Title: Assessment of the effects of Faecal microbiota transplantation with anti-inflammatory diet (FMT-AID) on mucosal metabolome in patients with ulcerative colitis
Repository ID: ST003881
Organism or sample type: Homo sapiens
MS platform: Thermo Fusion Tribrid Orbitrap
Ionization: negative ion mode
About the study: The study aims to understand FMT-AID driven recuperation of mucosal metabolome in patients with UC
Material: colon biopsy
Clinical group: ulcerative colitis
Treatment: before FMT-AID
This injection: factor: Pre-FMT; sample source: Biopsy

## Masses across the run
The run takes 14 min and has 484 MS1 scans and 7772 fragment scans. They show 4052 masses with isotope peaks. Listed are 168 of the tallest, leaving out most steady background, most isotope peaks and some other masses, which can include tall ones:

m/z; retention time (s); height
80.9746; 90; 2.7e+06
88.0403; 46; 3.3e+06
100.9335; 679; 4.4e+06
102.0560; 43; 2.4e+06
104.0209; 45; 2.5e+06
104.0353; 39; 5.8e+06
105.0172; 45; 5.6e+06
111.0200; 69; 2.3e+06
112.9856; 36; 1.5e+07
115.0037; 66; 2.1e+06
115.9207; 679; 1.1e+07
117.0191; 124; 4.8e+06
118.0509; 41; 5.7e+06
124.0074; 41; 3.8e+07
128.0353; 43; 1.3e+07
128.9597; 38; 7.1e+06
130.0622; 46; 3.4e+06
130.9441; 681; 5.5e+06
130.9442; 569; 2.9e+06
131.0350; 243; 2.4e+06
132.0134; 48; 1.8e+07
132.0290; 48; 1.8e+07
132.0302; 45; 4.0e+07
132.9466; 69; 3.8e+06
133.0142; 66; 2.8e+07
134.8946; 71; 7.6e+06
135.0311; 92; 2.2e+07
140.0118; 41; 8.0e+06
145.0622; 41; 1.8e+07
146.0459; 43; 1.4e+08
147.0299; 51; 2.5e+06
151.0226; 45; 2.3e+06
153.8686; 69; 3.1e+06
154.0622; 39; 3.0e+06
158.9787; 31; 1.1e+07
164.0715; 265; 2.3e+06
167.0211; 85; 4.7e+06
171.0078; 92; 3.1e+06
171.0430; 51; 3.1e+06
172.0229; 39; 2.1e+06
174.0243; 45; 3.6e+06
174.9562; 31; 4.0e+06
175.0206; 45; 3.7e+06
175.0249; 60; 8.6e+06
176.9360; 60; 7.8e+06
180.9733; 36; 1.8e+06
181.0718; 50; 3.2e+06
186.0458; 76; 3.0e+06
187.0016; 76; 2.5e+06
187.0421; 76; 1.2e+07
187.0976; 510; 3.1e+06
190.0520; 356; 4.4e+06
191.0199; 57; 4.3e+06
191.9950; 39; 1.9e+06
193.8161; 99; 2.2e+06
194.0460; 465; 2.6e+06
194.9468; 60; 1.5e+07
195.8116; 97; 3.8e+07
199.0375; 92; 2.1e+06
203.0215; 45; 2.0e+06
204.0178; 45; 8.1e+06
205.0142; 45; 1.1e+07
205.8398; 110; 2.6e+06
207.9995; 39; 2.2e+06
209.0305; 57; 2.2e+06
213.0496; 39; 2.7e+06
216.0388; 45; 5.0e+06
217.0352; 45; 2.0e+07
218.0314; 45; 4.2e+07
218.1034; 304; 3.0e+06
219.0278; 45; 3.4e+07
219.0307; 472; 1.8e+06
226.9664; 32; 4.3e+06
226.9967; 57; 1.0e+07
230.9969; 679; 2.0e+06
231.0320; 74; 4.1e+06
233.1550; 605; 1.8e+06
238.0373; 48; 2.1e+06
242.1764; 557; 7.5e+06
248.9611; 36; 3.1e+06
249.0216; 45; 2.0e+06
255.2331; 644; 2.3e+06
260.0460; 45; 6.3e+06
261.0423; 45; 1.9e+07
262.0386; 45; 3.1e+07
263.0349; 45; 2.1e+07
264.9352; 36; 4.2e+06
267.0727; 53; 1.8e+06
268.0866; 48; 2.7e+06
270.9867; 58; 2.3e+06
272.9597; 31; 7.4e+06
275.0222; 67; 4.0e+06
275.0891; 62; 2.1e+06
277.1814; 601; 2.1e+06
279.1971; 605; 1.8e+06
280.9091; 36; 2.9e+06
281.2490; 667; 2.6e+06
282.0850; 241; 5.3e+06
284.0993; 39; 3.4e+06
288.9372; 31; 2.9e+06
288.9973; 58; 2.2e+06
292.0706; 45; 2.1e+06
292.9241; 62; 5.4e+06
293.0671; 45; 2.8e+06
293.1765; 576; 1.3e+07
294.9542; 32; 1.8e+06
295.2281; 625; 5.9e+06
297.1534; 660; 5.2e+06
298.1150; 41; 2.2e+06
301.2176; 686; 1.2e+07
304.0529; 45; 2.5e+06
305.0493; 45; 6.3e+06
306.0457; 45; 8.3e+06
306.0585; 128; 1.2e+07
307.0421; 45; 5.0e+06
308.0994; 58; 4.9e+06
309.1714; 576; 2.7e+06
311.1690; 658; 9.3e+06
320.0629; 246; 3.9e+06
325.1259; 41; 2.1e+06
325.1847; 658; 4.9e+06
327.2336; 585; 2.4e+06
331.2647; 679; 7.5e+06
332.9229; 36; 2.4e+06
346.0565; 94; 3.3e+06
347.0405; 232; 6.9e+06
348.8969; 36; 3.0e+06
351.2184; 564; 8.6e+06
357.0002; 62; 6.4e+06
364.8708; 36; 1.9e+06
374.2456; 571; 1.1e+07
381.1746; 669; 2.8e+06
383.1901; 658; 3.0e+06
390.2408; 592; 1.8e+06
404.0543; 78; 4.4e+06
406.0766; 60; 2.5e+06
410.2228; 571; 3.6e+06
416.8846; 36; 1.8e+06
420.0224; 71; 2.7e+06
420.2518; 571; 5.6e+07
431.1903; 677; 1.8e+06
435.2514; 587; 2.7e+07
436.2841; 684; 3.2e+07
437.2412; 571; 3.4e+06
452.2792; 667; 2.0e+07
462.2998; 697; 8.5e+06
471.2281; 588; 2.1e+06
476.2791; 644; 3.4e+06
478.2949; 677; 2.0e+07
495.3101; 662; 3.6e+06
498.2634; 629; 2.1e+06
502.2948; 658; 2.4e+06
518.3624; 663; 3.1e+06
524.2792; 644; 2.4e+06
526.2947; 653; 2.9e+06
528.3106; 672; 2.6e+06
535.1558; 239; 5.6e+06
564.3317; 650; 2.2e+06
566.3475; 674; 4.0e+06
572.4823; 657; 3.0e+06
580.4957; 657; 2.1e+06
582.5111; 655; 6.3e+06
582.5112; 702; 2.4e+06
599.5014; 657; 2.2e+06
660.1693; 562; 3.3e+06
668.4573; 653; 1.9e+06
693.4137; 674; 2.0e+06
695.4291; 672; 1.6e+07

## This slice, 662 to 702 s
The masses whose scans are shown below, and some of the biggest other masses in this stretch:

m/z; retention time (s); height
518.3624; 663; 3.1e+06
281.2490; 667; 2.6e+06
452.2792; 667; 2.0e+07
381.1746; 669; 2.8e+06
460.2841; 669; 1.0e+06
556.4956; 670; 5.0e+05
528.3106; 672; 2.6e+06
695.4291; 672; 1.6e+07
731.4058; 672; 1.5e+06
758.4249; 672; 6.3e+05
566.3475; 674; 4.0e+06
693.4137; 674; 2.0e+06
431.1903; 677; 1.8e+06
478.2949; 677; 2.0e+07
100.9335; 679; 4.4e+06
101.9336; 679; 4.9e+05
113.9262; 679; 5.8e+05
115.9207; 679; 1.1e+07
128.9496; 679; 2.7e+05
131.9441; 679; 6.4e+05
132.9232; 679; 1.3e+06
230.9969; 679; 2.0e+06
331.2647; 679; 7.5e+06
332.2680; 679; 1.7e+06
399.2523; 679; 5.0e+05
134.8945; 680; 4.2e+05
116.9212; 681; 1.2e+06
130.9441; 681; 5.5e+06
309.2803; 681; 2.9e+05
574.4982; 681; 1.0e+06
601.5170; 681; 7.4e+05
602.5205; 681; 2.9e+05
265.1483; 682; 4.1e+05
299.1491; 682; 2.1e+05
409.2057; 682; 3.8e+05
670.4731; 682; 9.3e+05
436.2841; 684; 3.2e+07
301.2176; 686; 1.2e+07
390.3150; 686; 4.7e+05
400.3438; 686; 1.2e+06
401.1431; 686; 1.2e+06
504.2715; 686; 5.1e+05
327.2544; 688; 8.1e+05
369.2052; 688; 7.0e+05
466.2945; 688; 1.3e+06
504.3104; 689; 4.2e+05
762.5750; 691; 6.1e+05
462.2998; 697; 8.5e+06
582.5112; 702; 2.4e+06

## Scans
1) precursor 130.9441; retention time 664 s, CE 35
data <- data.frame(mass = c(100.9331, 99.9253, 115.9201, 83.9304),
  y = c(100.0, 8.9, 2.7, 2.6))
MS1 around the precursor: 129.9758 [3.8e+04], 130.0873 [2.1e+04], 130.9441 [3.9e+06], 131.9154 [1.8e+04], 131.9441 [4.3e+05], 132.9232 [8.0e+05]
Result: Reads as inorganic or metal-containing ion.

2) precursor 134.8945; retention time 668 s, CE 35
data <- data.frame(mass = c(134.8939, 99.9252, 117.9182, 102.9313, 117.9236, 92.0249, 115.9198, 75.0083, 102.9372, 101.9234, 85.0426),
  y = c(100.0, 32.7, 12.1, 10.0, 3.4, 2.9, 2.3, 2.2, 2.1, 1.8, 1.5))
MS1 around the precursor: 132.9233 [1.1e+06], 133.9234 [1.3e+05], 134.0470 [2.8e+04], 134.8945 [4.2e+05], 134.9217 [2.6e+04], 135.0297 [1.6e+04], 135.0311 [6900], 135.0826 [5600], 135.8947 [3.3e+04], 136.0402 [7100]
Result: Reads as inorganic or metal-containing ion.

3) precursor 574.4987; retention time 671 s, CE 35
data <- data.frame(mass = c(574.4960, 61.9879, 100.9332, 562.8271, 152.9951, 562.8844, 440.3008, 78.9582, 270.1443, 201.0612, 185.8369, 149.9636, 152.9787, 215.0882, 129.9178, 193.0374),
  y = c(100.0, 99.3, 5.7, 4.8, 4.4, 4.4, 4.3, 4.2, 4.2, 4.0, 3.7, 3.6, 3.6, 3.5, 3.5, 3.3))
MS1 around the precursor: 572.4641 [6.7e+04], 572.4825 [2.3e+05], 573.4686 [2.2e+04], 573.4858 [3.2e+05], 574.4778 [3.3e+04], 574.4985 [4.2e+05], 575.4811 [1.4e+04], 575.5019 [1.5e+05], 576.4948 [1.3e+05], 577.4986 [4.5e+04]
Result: Formula candidates: C34H69ClNO3- 0.13. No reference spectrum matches.

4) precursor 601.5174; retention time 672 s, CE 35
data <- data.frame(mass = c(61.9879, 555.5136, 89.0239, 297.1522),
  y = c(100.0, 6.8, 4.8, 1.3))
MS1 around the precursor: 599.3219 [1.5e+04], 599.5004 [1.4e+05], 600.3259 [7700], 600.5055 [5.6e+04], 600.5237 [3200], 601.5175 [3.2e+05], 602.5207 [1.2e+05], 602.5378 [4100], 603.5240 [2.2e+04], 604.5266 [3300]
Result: Tentative composition C34H69N2O6-.
Peak formulas, by exact mass:
  89.0239: C3H5O3-

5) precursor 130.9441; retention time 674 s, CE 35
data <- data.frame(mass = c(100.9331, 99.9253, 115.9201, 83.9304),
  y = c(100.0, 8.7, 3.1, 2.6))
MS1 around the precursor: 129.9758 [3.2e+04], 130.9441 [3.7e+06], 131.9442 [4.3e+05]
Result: Reads as inorganic or metal-containing ion.

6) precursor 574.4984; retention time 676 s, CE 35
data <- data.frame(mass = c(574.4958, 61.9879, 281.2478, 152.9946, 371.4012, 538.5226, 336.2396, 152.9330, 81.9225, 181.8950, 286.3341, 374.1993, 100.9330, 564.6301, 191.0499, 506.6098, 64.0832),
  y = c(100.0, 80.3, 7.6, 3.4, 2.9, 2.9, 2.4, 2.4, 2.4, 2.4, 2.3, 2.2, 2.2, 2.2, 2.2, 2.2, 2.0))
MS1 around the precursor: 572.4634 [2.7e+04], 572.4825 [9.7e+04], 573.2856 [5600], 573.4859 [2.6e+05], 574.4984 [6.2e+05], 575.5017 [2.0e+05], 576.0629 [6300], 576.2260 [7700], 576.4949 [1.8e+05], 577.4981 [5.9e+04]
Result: Formula candidates: C34H69ClNO3- 0.20; C33H69NO4P- 0.17. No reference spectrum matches.

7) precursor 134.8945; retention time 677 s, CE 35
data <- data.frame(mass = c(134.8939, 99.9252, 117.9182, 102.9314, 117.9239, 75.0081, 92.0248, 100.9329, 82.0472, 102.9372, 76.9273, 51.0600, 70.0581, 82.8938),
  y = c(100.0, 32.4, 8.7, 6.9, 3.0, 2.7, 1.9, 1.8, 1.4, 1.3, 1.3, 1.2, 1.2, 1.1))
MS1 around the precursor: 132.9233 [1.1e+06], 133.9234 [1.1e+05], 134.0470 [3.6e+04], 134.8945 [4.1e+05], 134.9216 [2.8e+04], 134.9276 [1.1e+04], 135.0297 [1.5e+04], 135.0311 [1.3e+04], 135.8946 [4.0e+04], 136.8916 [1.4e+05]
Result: Reads as inorganic or metal-containing ion.

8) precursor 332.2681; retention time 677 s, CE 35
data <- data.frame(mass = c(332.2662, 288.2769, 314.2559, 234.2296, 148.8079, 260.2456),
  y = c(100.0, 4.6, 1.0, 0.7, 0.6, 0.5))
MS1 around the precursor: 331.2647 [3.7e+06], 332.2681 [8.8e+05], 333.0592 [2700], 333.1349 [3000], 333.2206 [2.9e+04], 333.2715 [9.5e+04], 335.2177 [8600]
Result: Composition C22H35O2-; not identified further. What was isolated is the M+1 isotope of that ion.

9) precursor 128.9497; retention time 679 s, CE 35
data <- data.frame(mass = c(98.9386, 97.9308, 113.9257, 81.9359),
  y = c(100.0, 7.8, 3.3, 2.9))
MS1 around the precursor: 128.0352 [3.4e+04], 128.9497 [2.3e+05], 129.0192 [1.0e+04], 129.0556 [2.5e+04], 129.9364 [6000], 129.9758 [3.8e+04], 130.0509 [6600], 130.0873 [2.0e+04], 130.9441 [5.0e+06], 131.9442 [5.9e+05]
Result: Reads as inorganic or metal-containing ion.

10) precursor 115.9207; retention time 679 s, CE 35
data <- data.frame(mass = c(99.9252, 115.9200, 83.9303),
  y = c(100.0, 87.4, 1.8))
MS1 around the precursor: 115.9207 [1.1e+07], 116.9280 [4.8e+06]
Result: Reads as inorganic or metal-containing ion. A better scan would help confirm this.

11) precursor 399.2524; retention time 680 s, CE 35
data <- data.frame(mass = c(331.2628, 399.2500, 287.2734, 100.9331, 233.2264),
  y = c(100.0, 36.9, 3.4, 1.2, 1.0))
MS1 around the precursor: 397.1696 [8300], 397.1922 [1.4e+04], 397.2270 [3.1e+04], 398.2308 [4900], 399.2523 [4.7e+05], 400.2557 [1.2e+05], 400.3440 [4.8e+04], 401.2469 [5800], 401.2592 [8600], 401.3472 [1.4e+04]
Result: C23H36NaO4-; most likely C22H36O2 as [M-H+HCOONa]-. No structure assigned. Another ion of the same compound would help confirm this.
Peak formulas, by exact mass:
  399.2500: C23H36NaO4- precursor
  331.2628: C22H35O2-

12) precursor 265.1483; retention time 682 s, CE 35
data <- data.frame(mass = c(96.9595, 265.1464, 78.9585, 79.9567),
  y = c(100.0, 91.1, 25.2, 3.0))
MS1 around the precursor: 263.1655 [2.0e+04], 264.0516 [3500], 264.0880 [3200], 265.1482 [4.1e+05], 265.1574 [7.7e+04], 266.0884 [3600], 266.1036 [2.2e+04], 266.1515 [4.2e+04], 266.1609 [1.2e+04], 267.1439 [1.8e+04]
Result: [M-H]- of C12H26O4S; probably Dodecyl sulfate, CCCCCCCCCCCCOS(=O)(=O)O or a near isomer. Class: Organic sulfuric acids and derivatives.
Peak formulas, by exact mass:
  265.1464: C12H25O4S- precursor
  96.9595: HO4S-

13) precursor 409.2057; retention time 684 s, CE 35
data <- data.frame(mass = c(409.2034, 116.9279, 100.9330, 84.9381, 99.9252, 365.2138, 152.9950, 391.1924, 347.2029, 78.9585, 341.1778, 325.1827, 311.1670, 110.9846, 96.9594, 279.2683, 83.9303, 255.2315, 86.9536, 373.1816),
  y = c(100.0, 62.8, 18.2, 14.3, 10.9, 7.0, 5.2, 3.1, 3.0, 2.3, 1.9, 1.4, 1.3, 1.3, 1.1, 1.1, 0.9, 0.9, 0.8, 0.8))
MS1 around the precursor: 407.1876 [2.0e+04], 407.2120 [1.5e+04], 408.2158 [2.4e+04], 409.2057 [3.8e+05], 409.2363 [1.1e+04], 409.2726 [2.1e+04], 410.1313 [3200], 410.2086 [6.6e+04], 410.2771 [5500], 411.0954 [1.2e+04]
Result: Tentative composition C22H33O5S-. Another ion of the same compound would help confirm this. Much of the strong signal is not assigned to this ion.

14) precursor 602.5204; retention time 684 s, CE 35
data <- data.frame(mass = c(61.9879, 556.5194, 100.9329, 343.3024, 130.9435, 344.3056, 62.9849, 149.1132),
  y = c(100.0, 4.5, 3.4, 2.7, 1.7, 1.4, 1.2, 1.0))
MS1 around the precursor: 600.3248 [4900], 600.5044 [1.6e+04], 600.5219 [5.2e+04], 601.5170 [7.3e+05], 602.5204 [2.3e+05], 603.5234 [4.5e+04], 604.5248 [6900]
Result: Formula candidates: C35H72NO4S- 0.12. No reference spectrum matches.

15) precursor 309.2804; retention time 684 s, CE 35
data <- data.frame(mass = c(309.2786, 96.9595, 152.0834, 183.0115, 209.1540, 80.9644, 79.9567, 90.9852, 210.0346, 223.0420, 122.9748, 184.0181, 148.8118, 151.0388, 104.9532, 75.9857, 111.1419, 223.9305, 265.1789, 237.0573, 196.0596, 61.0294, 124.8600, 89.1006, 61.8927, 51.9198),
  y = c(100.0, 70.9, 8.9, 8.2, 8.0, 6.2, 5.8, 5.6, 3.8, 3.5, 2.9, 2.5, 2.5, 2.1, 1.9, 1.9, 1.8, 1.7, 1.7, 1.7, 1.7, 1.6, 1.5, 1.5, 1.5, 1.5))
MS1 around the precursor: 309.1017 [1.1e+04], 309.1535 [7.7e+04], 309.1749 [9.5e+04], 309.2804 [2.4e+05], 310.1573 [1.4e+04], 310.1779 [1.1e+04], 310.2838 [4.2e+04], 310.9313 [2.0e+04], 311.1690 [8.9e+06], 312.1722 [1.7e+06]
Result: Tentative composition C20H37O2-.

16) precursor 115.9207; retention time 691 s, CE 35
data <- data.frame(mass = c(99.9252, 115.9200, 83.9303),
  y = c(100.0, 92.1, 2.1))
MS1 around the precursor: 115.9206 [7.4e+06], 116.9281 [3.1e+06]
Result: Reads as inorganic or metal-containing ion. A better scan would help confirm this.

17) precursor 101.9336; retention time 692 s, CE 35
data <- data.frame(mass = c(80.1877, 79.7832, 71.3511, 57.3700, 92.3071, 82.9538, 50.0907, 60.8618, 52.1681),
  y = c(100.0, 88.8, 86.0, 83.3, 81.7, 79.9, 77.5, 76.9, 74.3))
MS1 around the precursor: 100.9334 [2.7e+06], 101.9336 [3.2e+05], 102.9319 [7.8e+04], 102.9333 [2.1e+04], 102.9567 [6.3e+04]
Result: Reads as inorganic or metal-containing ion. A better scan would help confirm this.

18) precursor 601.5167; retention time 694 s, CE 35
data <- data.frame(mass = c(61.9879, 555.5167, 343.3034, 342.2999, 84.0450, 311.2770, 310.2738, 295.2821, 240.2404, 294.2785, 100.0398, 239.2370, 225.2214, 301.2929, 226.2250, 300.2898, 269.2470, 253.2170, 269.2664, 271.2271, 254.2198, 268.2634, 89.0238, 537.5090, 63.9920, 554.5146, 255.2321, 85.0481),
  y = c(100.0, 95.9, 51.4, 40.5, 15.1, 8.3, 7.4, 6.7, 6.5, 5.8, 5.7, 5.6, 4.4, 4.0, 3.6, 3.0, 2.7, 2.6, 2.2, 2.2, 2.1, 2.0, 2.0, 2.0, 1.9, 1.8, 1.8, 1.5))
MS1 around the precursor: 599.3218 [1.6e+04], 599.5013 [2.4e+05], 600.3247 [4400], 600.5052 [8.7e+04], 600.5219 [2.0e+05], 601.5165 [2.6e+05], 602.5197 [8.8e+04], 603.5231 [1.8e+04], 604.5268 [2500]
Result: Formula: undetermined. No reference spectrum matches.

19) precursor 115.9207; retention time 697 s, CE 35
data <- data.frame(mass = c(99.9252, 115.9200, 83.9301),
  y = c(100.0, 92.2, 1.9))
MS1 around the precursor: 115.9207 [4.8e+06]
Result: Reads as inorganic or metal-containing ion. A better scan would help confirm this.

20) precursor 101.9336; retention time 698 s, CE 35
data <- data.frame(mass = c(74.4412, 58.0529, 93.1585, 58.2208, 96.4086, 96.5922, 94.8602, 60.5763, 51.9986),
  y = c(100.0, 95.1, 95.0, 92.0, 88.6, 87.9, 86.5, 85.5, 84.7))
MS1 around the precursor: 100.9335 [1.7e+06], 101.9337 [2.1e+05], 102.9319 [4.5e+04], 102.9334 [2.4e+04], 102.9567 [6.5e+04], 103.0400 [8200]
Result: Reads as inorganic or metal-containing ion. A better scan would help confirm this.

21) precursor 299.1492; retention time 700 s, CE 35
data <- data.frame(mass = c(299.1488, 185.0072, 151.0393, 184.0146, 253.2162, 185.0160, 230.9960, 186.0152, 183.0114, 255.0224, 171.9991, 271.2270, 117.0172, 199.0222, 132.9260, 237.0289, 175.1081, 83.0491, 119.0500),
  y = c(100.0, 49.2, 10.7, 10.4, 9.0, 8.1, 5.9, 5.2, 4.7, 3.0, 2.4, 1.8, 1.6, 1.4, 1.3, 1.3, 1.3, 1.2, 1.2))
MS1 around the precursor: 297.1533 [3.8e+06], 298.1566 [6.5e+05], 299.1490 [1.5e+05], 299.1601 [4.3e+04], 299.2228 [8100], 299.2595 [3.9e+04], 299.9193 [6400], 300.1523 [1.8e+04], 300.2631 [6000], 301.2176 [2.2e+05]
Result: Tentative composition C16H25O3S-. What was isolated is the M+2 isotope of that ion.

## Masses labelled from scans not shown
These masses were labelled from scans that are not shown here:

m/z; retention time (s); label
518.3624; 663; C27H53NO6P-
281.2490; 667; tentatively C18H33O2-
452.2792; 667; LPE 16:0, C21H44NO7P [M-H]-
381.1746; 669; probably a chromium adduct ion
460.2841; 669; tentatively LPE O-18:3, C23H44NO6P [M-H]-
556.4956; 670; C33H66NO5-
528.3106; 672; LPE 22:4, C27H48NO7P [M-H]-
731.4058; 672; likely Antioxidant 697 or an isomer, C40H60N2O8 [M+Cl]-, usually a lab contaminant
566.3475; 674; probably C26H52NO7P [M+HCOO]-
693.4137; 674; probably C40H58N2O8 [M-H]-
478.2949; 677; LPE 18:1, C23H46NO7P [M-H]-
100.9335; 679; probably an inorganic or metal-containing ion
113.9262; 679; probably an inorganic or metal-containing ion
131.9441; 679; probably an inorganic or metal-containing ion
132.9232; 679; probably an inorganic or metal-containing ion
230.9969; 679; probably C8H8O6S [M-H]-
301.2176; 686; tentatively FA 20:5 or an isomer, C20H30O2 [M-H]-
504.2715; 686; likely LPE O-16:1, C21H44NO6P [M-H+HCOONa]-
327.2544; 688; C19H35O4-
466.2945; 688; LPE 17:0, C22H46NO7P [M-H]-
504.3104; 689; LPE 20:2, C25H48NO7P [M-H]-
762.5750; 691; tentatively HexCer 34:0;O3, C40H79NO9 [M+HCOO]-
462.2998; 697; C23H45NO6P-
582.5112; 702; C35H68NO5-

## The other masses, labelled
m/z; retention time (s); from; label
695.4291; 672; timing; probably [M-H]- of the molecule that gives 731.4058 (likely Antioxidant 697 or an isomer), usually a lab contaminant
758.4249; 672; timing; probably [M+NO3]- of the molecule that gives 731.4058 (likely Antioxidant 697 or an isomer), usually a lab contaminant
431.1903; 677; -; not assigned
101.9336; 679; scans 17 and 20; probably an inorganic or metal-containing ion
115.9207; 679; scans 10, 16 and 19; probably an inorganic or metal-containing ion
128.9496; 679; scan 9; probably an inorganic or metal-containing ion
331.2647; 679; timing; probably [M-H]- of the molecule that gives 399.2523 (C22H36O2)
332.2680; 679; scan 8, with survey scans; probably an isotope peak of 331.2647
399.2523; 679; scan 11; probably C22H36O2 [M-H+HCOONa]-
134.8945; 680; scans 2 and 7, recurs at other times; probably an inorganic or metal-containing ion (perhaps background, or a peak's tail)
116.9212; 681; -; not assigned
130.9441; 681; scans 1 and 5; probably an inorganic or metal-containing ion
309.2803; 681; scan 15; tentatively C20H37O2-
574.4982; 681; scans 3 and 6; not assigned
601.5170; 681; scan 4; tentatively C34H69N2O6-
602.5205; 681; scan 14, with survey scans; probably an isotope peak of 601.5170
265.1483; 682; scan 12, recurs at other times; likely Dodecyl sulfate or an isomer, C12H26O4S [M-H]-, usually a lab contaminant (perhaps background, or a peak's tail)
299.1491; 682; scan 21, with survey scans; probably an isotope peak of 297.1534
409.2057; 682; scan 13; tentatively C22H33O5S- (the spectrum may be mixed)
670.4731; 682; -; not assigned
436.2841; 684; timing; probably [M-H]- of the molecule that gives 504.2715 (likely LPE O-16:1)
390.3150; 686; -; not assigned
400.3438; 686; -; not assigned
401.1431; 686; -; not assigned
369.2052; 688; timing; probably [M-H+HCOONa]- of the molecule that gives 301.2176 (tentatively FA 20:5 or an isomer)

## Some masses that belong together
- At 672 s, 3 masses probably come from one molecule, likely Antioxidant 697 or an isomer (C40H60N2O8), usually a lab contaminant: 731.4058 [M+Cl]-, 695.4291 [M-H]- and 758.4249 [M+NO3]-.
- At 679 s, 2 masses probably come from one molecule, C22H36O2: 399.2523 [M-H+HCOONa]- and 331.2647 [M-H]-.
- At 686 s, 2 masses probably come from one molecule, likely LPE O-16:1 (C21H44NO6P): 504.2715 [M-H+HCOONa]- and 436.2841 [M-H]-.
- At 686 s, 2 masses probably come from one molecule, tentatively FA 20:5 or an isomer (C20H30O2): 301.2176 [M-H]- and 369.2052 [M-H+HCOONa]-.